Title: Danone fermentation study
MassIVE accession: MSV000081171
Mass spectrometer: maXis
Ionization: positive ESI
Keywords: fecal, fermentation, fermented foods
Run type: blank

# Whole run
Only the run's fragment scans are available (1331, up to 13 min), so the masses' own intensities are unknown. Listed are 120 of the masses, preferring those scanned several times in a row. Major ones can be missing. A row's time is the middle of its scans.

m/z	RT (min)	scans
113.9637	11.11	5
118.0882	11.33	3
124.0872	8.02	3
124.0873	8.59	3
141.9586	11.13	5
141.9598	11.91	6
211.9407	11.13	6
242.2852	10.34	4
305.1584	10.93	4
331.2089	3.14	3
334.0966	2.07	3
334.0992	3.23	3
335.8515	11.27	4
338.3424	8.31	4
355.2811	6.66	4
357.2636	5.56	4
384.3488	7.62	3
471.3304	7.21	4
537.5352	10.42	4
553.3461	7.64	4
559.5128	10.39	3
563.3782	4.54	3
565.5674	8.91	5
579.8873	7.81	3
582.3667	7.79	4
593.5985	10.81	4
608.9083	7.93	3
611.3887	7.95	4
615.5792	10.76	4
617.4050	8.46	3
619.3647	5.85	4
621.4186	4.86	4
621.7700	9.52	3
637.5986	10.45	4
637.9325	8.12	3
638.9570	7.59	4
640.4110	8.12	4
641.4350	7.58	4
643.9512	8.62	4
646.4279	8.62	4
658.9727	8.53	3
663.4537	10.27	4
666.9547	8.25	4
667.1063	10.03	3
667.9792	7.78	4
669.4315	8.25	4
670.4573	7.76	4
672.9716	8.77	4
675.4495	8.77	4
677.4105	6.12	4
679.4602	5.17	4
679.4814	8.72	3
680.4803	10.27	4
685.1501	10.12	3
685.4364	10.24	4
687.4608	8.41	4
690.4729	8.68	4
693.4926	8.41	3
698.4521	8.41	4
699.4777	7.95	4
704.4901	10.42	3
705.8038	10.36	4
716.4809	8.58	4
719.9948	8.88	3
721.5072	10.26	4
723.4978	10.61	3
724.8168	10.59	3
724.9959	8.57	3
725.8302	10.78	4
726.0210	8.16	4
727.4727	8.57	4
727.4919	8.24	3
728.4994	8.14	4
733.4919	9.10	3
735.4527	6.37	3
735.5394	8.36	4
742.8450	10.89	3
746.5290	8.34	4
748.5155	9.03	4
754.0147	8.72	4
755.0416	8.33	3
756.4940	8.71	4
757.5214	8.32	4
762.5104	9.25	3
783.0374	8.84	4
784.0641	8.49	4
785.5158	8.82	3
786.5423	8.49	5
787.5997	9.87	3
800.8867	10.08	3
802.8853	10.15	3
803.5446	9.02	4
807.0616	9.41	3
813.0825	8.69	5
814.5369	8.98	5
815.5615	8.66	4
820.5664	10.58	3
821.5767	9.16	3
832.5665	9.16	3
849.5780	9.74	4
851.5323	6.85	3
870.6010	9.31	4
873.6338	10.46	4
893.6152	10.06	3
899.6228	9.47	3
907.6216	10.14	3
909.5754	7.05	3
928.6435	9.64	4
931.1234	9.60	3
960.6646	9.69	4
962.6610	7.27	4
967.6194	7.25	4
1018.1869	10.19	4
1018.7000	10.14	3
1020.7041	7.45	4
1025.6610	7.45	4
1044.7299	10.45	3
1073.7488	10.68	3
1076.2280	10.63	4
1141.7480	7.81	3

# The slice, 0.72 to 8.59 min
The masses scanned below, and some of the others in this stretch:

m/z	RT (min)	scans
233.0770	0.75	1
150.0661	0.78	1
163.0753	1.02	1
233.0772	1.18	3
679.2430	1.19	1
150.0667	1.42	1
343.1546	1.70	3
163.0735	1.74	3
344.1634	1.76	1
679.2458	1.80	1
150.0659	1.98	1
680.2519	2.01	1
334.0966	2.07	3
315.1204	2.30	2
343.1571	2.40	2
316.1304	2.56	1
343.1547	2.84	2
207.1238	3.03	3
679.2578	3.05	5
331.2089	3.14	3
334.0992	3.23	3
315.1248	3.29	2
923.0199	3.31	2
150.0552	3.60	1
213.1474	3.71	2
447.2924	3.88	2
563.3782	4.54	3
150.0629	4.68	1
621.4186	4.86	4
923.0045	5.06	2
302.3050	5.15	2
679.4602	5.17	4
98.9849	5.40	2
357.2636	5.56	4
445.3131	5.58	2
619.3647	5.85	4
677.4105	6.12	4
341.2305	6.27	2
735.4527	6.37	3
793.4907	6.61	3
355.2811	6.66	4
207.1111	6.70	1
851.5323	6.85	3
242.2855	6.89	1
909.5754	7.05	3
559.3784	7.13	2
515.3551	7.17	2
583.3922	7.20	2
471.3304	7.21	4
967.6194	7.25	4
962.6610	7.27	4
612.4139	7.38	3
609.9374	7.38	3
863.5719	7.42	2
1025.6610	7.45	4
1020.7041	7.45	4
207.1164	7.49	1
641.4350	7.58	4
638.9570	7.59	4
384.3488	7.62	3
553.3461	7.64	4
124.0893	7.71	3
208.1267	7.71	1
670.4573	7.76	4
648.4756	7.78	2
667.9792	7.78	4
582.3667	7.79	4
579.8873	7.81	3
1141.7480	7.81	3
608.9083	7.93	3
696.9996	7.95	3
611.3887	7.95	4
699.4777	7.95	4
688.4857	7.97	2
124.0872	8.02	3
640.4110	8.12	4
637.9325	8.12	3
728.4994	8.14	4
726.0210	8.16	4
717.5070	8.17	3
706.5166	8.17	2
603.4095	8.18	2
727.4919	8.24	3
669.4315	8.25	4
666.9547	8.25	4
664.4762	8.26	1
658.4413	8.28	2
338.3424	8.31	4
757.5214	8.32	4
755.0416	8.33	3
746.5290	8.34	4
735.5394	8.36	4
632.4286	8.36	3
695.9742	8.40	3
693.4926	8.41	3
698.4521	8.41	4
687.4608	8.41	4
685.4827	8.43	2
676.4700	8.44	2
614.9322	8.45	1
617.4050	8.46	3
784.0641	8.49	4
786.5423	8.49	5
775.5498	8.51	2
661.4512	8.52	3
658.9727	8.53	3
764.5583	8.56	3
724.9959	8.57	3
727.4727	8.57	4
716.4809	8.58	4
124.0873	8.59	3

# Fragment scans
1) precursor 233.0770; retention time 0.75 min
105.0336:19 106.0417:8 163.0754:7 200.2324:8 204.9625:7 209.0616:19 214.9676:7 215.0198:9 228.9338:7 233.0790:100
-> Ion formula probably C11H14NaO4+. This ion alone may not settle the call.

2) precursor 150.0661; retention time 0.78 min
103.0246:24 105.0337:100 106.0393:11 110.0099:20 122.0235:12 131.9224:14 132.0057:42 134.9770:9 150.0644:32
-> Ion formula probably C7H8N3O+. A better scan would help confirm this.

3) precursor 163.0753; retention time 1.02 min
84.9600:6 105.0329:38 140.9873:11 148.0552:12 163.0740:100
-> C10H11O2+; most likely C10H10O2 as [M+H]+. No structure assigned. Confidence 0.89.
Possible structures for C10H10O2 [M+H]+ (probability): 2-methyl-7,8-dihydrochromen-4-one, Cc1cc(=O)c2c(o1)CCC=C2: 35% | 3-methyl-2,4-benzodioxepine, CC1OC=c2ccccc2=CO1: 14% | Benzoylacetone, CC(=O)CC(=O)c1ccccc1: 11% | none of these: 40%
Fragment ions: 105.0329 C7H5O+ loss of C3H6O | 163.0740 C10H11O2+ (precursor)

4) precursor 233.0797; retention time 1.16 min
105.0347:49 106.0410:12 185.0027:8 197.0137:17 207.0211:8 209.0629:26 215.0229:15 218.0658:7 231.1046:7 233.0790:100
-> Ion formula probably C13H13O4+. A better scan would help confirm this.

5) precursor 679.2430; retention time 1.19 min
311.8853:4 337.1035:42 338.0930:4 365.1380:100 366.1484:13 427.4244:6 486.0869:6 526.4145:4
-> Ion formula probably C35H35N8O5S+. Confidence 0.72.
Possible structures for C35H34N8O5S [M+H]+ (probability): [C-]#[N+]C(=Cc1cc2c(s1)-c1ccc(N(C)CCOC(=O)NCc3ccc(COc4nc(N)nc5nc[nH]c45)cc3)cc1C2(C)C)C(=O)OC: 16% | COC(=O)C(C#N)=Cc1cc2c(s1)-c1ccc(N(C)CCOC(=O)NCc3ccc(COc4nc(N)nc5nc[nH]c45)cc3)cc1C2(C)C: 7% | none of these: 77%
Fragment ions: 486.0869 C24H16N5O5S+ loss of C11H19N3

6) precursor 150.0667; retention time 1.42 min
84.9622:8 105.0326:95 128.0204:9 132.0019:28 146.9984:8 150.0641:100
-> Ion formula probably C7H8N3O+. A better scan would help confirm this.

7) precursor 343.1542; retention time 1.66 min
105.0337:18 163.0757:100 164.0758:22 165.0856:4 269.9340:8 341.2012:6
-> [M+H]+ of C20H22O5; a weak lead is Di(propylene glycol) dibenzoate, CC(COCC(C)OC(=O)c1ccccc1)OC(=O)c1ccccc1 or something close to it. A better scan would help confirm this. Confidence 0.69.
Possible structures for C20H22O5 [M+H]+ (probability): Di(propylene glycol) dibenzoate, CC(COCC(C)OC(=O)c1ccccc1)OC(=O)c1ccccc1: 45% | 2-(2-benzoyloxypropoxy)propyl benzoate, CC(COC(=O)c1ccccc1)OCC(C)OC(=O)c1ccccc1: 8% | 3-(3-benzoyloxypropoxy)propyl benzoate, O=C(OCCCOCCCOC(=O)c1ccccc1)c1ccccc1: 7% | none of these: 40%
Fragment ions: 105.0337 C7H5O+ | 163.0757 C10H11O2+ loss of C10H12O3

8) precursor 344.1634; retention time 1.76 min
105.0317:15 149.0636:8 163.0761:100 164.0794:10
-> Formula candidates: C15H26N3O4S+ 0.12. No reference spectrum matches.

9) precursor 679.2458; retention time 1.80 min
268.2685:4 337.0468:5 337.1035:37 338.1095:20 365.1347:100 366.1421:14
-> Ion formula probably C35H35N8O5S+. A better scan would help confirm this. Confidence 0.65.
Possible structures for C35H34N8O5S [M+H]+ (probability): [C-]#[N+]C(=Cc1cc2c(s1)-c1ccc(N(C)CCOC(=O)NCc3ccc(COc4nc(N)nc5nc[nH]c45)cc3)cc1C2(C)C)C(=O)OC: 19% | COC(=O)C(C#N)=Cc1cc2c(s1)-c1ccc(N(C)CCOC(=O)NCc3ccc(COc4nc(N)nc5nc[nH]c45)cc3)cc1C2(C)C: 10% | none of these: 71%

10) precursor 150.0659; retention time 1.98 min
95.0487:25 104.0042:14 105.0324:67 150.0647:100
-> Ion formula C7H8N3O+; adduct and structure open. A better scan would help confirm this.

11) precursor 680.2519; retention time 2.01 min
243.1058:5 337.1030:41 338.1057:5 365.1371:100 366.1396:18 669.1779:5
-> Ion formula probably C35H35N8O5S+. What was isolated is the M+1 isotope of that ion. Confidence 0.51.

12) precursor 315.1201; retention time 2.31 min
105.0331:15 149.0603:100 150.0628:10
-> [M+H]+ of C18H18O5; best candidate, uncertain: Diethylene glycol dibenzoate, O=C(OCCOCCOC(=O)c1ccccc1)c1ccccc1. Confidence 0.62.
Possible structures for C18H18O5 [M+H]+ (probability): Diethylene glycol dibenzoate, O=C(OCCOCCOC(=O)c1ccccc1)c1ccccc1: 62% | none of these: 38%
Fragment ions: 105.0331 C7H5O+ | 149.0603 C9H9O2+ loss of C9H10O3

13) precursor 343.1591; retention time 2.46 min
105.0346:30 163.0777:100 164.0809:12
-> Formula candidates: C18H23N4OS+ 0.39. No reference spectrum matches.

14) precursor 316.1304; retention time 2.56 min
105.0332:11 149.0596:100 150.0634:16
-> Formula candidates: C16H18N3O4+ 0.11. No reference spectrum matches.

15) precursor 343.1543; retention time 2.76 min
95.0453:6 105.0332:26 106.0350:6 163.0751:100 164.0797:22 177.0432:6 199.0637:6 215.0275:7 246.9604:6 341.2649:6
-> [M+H]+ of C20H22O5; best candidate, uncertain: Di(propylene glycol) dibenzoate, CC(COCC(C)OC(=O)c1ccccc1)OC(=O)c1ccccc1. Confidence 0.51.
Possible structures for C20H22O5 [M+H]+ (probability): Di(propylene glycol) dibenzoate, CC(COCC(C)OC(=O)c1ccccc1)OC(=O)c1ccccc1: 51% | 2-(2-benzoyloxypropoxy)propyl benzoate, CC(COC(=O)c1ccccc1)OCC(C)OC(=O)c1ccccc1: 9% | 3-(3-benzoyloxypropoxy)propyl benzoate, O=C(OCCCOCCCOC(=O)c1ccccc1)c1ccccc1: 7% | none of these: 33%
Fragment ions: 105.0332 C7H5O+ | 163.0751 C10H11O2+ loss of C10H12O3

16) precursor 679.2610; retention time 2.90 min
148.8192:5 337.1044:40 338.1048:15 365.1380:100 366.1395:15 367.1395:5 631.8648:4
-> Formula candidates: C37H40N2NaO9+ 0.08. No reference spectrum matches.

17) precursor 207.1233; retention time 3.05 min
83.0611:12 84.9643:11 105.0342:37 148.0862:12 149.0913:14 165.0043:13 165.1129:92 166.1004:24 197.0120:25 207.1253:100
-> Losses from the precursor: C2H2O to 165.1129. Small ions: 148.0862 C8H10N3+, 83.0611 C4H7N2+. Formula candidates: C10H15N4O+ 0.10; C9H19O5+ 0.08. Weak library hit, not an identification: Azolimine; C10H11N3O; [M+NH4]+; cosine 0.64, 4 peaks.

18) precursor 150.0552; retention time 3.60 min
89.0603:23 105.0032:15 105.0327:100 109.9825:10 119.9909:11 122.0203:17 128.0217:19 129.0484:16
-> Ion formula probably C8H8NO2+.

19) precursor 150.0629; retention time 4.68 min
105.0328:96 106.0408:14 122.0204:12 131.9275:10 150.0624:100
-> Ion formula C9H9O2+; adduct and structure open. What was isolated is the M+1 isotope of that ion. Confidence 0.98.

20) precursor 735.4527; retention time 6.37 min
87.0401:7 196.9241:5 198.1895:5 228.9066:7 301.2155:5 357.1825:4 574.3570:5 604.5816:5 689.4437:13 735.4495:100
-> Losses from the precursor: CH2O2 to 689.4437. No confident formula. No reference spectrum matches.

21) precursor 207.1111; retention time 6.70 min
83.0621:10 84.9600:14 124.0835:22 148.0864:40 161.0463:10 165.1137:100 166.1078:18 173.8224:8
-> Ion formula probably C11H15N2O2+.

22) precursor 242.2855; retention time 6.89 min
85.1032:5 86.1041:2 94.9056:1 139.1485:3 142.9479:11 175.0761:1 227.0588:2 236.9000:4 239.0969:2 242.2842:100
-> Ion formula probably C16H36N+. A better scan would help confirm this.

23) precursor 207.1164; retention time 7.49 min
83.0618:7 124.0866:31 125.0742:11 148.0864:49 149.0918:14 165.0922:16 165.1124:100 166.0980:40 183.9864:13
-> No confident formula. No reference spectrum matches.

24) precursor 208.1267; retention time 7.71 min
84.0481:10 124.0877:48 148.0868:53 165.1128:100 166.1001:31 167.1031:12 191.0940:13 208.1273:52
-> Ion formula probably C10H15N4O+. What was isolated is the M+1 isotope of that ion. Confidence 0.74.

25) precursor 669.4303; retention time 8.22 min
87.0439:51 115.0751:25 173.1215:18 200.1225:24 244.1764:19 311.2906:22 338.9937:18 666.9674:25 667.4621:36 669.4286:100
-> Small ions: 87.0439 C4H7O2+. No confident formula. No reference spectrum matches.

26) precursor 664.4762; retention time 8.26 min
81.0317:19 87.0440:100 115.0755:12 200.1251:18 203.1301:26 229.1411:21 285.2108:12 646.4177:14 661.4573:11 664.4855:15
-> Small ions: 115.0755 C6H11O2+, 87.0440 C4H7O2+. No confident formula. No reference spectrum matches.

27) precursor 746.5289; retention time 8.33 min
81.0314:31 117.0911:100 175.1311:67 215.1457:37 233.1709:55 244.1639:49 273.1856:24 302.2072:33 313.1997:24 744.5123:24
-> Small ions: 117.0911 C6H13O2+. No confident formula. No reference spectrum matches.

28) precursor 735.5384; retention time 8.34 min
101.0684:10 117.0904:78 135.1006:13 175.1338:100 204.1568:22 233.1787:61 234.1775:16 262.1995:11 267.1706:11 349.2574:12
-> Small ions: 135.1006 C6H15O3+. No confident formula. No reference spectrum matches.

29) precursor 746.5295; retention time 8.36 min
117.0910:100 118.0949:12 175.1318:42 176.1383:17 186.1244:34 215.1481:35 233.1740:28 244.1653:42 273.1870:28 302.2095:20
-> Small ions: 117.0910 C6H13O2+. No confident formula. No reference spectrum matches.

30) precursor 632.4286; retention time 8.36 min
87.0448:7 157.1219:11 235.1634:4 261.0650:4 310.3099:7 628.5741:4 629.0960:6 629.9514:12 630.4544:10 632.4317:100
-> Ion formula probably C33H63NO8P+. A better scan would help confirm this.

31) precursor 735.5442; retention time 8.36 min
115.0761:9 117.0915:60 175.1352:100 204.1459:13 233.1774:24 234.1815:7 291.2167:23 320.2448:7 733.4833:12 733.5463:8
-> Small ions: 117.0915 C6H13O2+, 115.0761 C6H11O2+. No confident formula. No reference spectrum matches.

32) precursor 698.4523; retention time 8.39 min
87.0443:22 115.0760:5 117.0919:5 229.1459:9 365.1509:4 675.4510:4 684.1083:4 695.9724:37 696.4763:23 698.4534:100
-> Small ions: 115.0760 C6H11O2+, 87.0443 C4H7O2+. No confident formula. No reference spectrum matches.

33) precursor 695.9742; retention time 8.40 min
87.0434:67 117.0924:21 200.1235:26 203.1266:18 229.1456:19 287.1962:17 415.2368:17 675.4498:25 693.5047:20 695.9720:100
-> Small ions: 87.0434 C4H7O2+. No confident formula. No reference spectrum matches.

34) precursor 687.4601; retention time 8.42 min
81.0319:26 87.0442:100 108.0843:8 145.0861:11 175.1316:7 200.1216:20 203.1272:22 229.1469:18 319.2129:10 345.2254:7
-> Small ions: 145.0861 C7H13O3+, 87.0442 C4H7O2+. No confident formula. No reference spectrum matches.

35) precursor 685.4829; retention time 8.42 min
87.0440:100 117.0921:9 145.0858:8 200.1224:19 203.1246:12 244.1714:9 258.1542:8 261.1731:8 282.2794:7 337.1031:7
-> Small ions: 87.0440 C4H7O2+. No confident formula. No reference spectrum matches.

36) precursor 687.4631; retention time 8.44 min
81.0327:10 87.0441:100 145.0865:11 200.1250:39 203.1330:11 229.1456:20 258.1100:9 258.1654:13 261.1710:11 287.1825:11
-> Small ions: 145.0865 C7H13O3+, 87.0441 C4H7O2+. No confident formula. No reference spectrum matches.

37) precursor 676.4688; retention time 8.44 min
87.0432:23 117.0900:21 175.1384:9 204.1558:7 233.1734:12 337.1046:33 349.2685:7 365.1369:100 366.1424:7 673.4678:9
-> Small ions: 87.0432 C4H7O2+. No confident formula. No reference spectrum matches.

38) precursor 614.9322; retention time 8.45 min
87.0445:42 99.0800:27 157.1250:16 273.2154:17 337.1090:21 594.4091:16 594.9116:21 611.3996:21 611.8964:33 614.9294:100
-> Small ions: 87.0445 C4H7O2+. No confident formula. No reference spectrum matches.

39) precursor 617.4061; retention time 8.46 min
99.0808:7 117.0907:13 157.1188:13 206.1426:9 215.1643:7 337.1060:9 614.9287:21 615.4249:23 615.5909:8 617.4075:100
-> Ion formula probably C36H57O8+. A better scan would help confirm this.

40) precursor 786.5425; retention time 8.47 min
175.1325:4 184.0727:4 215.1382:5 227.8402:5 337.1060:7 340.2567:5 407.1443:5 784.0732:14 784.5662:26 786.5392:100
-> Ion formula probably C46H77NO7P+. A better scan would help confirm this.

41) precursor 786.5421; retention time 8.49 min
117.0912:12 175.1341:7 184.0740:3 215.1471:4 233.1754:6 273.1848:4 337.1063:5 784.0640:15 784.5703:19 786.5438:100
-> Ion formula probably C46H77NO7P+. A better scan would help confirm this.

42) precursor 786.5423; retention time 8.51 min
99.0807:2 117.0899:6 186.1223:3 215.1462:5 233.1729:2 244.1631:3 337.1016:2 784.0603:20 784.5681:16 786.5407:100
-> Ion formula probably C46H77NO7P+. A better scan would help confirm this.

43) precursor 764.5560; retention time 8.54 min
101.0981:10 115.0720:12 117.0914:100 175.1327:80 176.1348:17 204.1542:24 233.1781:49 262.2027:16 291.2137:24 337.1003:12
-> A weak lead: PC O-36:6, C44H78NO7P, [M+H]+. A better scan would help confirm this. Confidence 0.69.
Fragment ions: 117.0914 C6H13O2+ | 175.1327 C9H19O3+ | 233.1781 C15H23NO+•

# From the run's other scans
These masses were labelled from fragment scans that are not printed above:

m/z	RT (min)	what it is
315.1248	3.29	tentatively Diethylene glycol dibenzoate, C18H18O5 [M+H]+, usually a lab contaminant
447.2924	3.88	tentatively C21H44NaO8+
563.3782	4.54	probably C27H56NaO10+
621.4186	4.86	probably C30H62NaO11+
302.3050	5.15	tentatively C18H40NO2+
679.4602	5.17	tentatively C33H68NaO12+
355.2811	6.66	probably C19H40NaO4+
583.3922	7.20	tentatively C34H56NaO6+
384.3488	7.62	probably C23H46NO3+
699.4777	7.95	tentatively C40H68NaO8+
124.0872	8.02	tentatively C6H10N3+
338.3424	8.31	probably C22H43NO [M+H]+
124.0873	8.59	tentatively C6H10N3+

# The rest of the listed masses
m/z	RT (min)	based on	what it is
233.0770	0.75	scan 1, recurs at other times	tentatively C11H14NaO4+ (perhaps background, or a peak's tail)
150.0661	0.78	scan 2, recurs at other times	tentatively C7H8N3O+ (perhaps background, or a peak's tail)
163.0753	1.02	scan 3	probably C10H10O2 [M+H]+
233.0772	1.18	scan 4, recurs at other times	tentatively C13H13O4+ (perhaps background, or a peak's tail)
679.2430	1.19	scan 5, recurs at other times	tentatively C35H35N8O5S+ (perhaps background, or a peak's tail)
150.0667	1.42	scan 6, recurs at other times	tentatively C7H8N3O+ (perhaps background, or a peak's tail)
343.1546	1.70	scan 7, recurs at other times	tentatively Di(propylene glycol) dibenzoate or an isomer, C20H22O5 [M+H]+, usually a lab contaminant (perhaps background, or a peak's tail)
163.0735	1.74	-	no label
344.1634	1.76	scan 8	no label
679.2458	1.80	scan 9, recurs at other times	tentatively C35H35N8O5S+ (perhaps background, or a peak's tail)
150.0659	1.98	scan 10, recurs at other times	probably C7H8N3O+ (perhaps background, or a peak's tail)
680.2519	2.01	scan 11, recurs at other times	perhaps an isotope peak of C35H35N8O5S+ (perhaps background, or a peak's tail)
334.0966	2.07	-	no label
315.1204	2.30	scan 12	tentatively Diethylene glycol dibenzoate, C18H18O5 [M+H]+, usually a lab contaminant
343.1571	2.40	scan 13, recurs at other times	no label (perhaps background, or a peak's tail)
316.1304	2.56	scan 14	no label
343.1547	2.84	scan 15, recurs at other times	tentatively Di(propylene glycol) dibenzoate, C20H22O5 [M+H]+, usually a lab contaminant (perhaps background, or a peak's tail)
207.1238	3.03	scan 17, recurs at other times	no label (perhaps background, or a peak's tail)
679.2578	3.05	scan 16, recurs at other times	no label (perhaps background, or a peak's tail)
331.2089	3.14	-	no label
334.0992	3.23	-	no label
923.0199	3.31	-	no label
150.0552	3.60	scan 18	tentatively C8H8NO2+
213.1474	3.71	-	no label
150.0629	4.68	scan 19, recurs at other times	perhaps an isotope peak of C9H9O2+ (perhaps background, or a peak's tail)
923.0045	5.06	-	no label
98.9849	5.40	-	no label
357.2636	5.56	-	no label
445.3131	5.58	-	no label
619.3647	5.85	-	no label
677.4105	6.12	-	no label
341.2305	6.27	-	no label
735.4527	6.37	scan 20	no label
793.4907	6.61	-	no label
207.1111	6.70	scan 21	tentatively C11H15N2O2+
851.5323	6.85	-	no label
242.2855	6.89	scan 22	tentatively C16H36N+
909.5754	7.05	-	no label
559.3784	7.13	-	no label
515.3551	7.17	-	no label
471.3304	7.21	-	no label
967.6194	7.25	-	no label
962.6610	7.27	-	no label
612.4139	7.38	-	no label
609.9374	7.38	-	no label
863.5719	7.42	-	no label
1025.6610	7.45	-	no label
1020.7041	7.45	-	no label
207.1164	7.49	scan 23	no label
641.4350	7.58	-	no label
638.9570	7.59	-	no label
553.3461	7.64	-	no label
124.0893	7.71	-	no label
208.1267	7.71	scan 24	perhaps an isotope peak of C10H15N4O+
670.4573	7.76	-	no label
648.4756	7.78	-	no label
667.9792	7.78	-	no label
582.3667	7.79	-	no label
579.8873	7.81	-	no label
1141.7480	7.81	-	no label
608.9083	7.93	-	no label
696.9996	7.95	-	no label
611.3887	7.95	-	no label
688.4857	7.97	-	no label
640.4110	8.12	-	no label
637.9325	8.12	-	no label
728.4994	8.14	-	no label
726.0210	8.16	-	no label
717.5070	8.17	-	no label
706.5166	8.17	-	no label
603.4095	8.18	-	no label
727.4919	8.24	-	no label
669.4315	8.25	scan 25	no label
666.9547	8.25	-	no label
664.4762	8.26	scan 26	no label
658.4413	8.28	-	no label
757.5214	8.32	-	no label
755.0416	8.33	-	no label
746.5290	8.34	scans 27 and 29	no label
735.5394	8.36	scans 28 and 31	no label
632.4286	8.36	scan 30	tentatively C33H63NO8P+
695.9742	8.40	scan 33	no label
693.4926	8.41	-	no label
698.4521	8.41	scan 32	no label
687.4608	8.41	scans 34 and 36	no label
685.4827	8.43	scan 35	no label
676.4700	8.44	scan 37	no label
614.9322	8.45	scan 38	no label
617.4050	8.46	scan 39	tentatively C36H57O8+
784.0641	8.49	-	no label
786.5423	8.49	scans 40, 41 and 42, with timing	tentatively C46H77NO7P+, though it may just be [M+Na]+ of the molecule that gives 764.5583 (tentatively PC O-36:6)
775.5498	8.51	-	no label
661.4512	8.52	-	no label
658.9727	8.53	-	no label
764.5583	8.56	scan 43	tentatively PC O-36:6, C44H78NO7P [M+H]+
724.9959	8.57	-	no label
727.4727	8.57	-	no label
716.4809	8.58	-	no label